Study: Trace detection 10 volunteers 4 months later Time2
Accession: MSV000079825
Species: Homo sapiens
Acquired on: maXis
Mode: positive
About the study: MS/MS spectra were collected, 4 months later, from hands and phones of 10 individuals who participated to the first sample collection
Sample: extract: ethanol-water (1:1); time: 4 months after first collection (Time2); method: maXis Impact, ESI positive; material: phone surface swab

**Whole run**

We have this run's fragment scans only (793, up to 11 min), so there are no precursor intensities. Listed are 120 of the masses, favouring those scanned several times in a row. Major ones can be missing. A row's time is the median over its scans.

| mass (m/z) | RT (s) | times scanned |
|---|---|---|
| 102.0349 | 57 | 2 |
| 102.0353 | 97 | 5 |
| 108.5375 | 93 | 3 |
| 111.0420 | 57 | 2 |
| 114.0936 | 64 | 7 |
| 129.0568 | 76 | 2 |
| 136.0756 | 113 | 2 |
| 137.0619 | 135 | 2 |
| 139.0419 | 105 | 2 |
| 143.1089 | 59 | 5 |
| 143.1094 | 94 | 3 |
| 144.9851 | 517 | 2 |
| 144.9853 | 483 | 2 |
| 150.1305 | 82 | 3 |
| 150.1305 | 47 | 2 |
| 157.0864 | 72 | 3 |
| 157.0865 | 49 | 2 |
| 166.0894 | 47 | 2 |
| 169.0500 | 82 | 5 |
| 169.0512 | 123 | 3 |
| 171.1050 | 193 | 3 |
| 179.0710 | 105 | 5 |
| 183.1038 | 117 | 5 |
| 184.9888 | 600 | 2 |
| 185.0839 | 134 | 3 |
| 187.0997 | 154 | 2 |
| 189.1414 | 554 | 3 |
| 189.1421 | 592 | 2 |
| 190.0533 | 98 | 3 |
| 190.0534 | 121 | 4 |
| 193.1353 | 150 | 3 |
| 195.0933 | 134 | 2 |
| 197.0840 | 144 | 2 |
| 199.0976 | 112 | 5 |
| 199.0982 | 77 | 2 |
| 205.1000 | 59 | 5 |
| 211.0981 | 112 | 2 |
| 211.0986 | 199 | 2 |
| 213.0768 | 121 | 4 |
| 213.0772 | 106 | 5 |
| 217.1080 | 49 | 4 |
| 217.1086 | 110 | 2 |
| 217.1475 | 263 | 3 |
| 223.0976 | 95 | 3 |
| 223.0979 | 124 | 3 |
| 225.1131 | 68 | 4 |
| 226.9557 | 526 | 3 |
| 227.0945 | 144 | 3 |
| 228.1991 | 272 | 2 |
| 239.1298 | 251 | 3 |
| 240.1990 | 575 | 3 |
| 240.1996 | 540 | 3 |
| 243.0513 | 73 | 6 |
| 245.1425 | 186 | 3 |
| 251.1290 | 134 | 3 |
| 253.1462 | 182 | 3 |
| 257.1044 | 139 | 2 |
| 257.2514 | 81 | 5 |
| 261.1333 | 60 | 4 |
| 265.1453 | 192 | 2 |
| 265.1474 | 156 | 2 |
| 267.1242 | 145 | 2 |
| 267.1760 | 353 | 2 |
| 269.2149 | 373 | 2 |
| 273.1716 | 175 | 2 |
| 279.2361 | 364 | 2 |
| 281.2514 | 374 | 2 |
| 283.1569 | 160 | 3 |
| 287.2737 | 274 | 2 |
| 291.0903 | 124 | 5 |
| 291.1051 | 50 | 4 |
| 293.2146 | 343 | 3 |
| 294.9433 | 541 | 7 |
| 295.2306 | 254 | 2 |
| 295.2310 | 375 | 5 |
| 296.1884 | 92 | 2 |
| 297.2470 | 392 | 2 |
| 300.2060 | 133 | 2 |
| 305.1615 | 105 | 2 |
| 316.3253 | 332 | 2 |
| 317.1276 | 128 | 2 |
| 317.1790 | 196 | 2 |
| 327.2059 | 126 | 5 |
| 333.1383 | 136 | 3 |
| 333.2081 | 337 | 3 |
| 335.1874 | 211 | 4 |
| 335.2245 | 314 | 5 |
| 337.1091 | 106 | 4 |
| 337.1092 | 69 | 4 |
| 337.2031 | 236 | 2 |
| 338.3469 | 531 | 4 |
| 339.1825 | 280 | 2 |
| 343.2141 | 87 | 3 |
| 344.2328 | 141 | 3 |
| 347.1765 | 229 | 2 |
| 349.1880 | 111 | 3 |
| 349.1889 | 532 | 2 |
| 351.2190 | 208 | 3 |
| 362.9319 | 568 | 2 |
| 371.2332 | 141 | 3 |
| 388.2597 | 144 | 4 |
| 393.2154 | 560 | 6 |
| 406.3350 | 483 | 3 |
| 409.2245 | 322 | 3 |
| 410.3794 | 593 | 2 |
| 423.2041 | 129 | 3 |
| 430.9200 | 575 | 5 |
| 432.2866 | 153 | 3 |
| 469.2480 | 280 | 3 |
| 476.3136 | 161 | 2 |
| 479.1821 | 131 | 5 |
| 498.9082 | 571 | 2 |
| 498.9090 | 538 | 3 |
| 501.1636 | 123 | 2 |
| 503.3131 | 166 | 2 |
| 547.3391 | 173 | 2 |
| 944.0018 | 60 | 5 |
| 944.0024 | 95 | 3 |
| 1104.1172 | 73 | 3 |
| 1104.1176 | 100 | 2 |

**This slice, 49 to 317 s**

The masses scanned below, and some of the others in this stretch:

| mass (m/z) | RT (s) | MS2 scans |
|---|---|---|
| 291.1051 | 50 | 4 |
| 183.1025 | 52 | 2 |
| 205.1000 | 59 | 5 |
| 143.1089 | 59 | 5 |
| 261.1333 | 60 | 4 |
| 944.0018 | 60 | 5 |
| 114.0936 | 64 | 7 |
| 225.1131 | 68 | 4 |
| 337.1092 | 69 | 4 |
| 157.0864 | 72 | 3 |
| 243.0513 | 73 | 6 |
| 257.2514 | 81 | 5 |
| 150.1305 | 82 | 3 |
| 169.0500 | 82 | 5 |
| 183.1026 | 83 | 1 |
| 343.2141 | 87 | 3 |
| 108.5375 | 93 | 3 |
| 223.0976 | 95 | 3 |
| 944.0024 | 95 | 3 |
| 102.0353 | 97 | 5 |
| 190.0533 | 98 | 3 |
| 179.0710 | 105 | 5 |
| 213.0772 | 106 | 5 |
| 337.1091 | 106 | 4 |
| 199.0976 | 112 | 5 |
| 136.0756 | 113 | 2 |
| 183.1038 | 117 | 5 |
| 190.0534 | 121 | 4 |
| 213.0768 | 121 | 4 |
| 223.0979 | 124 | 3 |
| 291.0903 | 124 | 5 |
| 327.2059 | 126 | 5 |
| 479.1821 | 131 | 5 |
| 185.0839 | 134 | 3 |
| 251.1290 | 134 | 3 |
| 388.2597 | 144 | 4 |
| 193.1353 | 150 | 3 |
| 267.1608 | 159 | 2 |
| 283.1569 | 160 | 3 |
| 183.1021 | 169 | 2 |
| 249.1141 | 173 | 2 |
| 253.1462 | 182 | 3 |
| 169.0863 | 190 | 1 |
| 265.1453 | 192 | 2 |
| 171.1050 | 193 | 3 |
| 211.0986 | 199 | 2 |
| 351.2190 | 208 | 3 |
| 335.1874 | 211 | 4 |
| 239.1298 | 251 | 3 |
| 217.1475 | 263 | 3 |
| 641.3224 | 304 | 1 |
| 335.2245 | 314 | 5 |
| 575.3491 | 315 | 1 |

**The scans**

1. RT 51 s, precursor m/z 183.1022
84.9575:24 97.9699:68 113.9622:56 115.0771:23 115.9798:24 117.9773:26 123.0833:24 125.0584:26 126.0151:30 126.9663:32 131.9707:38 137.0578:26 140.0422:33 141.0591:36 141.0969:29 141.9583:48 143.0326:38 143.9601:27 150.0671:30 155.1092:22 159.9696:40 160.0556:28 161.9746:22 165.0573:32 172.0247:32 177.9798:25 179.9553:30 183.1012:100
Tentative composition C10H15O3+. This scan alone may not settle the call. Some main peaks are unassigned, so the spectrum may be mixed.

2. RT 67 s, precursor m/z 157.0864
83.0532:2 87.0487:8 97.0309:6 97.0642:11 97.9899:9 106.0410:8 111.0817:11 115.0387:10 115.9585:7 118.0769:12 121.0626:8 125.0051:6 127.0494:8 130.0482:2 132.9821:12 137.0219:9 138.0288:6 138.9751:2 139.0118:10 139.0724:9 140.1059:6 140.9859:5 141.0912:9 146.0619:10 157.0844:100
Tentative composition C8H13O3+.

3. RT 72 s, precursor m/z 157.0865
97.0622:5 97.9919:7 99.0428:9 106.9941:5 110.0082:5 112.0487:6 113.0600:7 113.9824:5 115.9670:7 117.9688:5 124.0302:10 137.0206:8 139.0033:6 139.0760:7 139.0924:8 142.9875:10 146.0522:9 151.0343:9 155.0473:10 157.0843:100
Tentative composition C8H13O3+. This scan alone may not settle the call.

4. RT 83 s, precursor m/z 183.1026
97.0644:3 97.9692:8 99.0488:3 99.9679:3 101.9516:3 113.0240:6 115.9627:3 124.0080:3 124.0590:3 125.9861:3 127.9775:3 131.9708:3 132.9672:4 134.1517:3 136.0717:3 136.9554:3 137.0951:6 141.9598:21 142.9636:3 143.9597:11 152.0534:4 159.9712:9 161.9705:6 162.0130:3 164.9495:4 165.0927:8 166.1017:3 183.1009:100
Tentative composition C10H15O3+.

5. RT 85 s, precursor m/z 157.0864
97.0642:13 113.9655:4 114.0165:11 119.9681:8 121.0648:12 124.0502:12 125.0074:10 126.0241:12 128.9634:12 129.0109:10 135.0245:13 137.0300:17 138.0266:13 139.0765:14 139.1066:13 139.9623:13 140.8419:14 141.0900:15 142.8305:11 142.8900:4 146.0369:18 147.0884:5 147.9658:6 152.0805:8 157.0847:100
Tentative composition C8H13O3+. This scan alone may not settle the call.

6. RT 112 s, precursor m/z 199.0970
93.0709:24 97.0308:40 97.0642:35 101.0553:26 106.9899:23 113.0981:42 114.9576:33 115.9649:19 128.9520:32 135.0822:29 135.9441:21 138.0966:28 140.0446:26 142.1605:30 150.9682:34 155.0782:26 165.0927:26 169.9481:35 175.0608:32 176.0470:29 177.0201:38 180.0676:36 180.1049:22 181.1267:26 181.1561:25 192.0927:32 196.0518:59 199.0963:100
Tentative composition C10H15O4+. This scan alone may not settle the call. Some main peaks are unassigned, so the spectrum may be mixed.

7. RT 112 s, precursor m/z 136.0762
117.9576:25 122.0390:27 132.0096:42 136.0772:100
Tentative composition C8H10NO+. This scan alone may not settle the call.

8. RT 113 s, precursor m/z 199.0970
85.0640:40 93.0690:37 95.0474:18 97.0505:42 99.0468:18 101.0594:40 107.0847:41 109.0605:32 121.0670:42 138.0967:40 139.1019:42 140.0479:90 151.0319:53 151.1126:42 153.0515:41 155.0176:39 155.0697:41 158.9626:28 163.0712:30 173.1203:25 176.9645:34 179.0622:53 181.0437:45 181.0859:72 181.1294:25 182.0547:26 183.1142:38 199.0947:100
Tentative composition C10H15O4+.

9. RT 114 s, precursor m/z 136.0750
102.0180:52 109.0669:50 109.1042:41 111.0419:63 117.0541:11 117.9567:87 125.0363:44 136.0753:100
Tentative composition C8H10NO+. This scan alone may not settle the call. Some main peaks are unassigned, so the spectrum may be mixed.

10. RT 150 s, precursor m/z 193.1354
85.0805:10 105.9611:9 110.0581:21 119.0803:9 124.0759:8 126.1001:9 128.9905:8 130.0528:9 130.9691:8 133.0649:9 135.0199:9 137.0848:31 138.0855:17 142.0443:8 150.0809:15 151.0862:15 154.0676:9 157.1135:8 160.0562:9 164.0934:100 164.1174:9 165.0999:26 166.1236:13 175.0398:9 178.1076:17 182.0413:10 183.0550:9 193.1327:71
Tentative composition C11H17N2O+.
Assigned peaks: 193.1327 = C11H17N2O+ precursor | 166.1236 = C10H16NO+ (HCN lost) | 151.0862 = C8H11N2O+ (C3H6 lost) | 133.0649 = C9H9O+ (C2H8N2 lost) | 124.0759 = C7H10NO+ (C4H7N lost) | 110.0581 = C6H8NO+ (C5H9N lost)

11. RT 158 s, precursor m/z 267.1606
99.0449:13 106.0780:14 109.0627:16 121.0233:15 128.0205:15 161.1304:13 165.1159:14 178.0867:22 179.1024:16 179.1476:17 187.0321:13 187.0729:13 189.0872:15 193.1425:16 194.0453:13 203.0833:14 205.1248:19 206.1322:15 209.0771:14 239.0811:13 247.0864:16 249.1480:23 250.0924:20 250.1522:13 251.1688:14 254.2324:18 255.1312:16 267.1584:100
Tentative composition C15H23O4+. Some main peaks are unassigned, so the spectrum may be mixed.

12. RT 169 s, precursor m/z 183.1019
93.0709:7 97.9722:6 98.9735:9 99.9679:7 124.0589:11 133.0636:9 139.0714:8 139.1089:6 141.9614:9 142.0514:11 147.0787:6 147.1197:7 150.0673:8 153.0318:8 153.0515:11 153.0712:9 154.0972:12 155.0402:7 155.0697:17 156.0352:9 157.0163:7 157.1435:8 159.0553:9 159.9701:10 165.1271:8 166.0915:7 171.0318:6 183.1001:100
Tentative composition C10H15O3+.

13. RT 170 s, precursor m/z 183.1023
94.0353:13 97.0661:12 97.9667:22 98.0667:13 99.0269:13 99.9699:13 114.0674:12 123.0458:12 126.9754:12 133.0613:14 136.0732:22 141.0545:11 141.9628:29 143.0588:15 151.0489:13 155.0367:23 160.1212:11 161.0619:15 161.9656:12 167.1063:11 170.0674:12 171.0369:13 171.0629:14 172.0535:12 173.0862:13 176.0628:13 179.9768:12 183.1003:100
Tentative composition C10H15O3+. This scan alone may not settle the call. Some main peaks are unassigned, so the spectrum may be mixed.

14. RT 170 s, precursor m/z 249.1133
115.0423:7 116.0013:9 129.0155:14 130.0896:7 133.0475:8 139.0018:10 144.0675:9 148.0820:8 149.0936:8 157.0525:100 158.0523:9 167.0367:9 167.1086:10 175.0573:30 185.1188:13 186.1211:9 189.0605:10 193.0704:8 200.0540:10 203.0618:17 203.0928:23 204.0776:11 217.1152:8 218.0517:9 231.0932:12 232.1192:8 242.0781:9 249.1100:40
Tentative composition C14H17O4+. This scan alone may not settle the call. Some main peaks are unassigned, so the spectrum may be mixed.

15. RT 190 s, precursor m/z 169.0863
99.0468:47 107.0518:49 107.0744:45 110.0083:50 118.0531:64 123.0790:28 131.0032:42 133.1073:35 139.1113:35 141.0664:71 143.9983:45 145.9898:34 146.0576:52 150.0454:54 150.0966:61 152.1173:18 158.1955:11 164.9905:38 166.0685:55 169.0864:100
Tentative composition C9H13O3+. This scan alone may not settle the call. Some main peaks are unassigned, so the spectrum may be mixed.

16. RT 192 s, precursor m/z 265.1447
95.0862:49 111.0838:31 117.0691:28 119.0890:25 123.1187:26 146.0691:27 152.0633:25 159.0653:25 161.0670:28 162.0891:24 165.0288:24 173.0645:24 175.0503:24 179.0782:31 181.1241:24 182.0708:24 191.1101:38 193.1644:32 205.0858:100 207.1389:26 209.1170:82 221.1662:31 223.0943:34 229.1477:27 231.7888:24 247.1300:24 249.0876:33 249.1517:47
Tentative composition C15H21O4+.

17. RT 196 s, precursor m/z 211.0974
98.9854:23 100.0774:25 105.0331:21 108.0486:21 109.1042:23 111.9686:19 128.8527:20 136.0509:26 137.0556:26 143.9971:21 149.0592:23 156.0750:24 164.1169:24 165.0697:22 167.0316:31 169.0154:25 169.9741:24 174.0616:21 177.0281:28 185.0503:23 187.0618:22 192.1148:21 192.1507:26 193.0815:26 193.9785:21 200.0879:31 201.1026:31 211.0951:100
Tentative composition C11H15O4+. This scan alone may not settle the call. Some main peaks are unassigned, so the spectrum may be mixed.

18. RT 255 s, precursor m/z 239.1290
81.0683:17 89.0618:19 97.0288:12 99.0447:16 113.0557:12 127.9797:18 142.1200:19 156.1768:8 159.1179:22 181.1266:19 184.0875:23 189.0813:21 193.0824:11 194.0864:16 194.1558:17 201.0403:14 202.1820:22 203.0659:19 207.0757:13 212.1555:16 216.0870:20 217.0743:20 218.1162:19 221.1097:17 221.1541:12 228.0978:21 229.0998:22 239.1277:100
Tentative composition C13H19O4+. This scan alone may not settle the call. Some main peaks are unassigned, so the spectrum may be mixed.

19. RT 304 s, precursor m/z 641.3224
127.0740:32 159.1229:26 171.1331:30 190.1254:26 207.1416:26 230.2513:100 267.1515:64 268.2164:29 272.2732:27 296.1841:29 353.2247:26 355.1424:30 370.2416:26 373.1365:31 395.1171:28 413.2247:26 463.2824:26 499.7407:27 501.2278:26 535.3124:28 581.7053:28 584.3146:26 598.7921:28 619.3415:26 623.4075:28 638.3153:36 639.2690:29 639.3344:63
Tentative composition C28H56NaO10S2+. The selected precursor is its M+2 isotope peak.

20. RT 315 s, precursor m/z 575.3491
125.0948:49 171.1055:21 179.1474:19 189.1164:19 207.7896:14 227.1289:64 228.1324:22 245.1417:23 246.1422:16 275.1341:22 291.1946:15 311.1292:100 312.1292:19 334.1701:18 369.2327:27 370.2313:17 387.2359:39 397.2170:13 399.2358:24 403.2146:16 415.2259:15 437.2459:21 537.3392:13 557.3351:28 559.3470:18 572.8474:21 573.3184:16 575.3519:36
Tentative composition C28H51N2O10+. The call may need more than this one scan.
Assigned peaks: 575.3519 = C28H51N2O10+ precursor | 537.3392 = C25H49N2O10+ (C3H2 lost) | 437.2459 = C19H37N2O9+ | 415.2259 = C16H35N2O10+ | 312.1292 = C11H22NO9+ | 311.1292 = C19H19O4+ | 291.1946 = C18H27O3+ | 227.1289 = C12H19O4+ | 125.0948 = C8H13O+

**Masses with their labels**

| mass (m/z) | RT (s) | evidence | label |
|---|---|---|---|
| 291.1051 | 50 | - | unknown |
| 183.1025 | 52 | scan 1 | tentatively C10H15O3+ (the spectrum may be mixed) |
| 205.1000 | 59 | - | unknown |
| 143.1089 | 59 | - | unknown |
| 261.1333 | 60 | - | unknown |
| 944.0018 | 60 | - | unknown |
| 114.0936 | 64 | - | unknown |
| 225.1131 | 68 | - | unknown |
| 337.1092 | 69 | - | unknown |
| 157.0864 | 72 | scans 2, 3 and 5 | tentatively C8H13O3+ |
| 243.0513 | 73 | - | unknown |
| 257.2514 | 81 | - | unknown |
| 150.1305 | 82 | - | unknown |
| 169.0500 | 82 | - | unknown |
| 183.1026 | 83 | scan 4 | tentatively C10H15O3+ |
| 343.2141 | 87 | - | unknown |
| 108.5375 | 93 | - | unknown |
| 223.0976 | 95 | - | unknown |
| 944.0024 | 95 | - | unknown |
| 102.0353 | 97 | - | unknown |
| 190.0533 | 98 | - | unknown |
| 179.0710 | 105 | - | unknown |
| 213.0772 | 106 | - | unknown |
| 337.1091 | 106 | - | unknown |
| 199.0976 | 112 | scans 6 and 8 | tentatively C10H15O4+ (the spectrum may be mixed) |
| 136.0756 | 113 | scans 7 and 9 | tentatively C8H10NO+ |
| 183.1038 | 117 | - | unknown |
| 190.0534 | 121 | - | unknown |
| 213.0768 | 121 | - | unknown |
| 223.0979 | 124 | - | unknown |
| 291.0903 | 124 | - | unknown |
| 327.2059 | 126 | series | probably a PEG-type polymer or detergent, one of a series with steps of C2H4O |
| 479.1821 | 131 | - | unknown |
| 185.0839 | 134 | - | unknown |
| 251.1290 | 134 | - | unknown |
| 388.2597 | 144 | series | probably a PEG-type polymer or detergent, one of a series with steps of C2H4O |
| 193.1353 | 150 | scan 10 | tentatively C11H17N2O+ |
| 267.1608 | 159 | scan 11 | tentatively C15H23O4+ (the spectrum may be mixed) |
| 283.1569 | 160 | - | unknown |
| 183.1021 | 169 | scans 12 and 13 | tentatively C10H15O3+ |
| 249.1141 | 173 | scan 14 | tentatively C14H17O4+ (the spectrum may be mixed) |
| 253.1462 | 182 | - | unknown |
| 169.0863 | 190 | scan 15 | tentatively C9H13O3+ (the spectrum may be mixed) |
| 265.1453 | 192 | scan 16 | tentatively C15H21O4+ |
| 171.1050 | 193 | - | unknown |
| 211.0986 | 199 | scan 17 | tentatively C11H15O4+ (the spectrum may be mixed) |
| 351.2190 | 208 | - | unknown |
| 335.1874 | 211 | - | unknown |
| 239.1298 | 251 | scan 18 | tentatively C13H19O4+ (the spectrum may be mixed) |
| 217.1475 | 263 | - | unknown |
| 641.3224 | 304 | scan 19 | perhaps an isotope peak of C28H56NaO10S2+ |
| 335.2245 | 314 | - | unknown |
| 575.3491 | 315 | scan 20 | tentatively C28H51N2O10+ |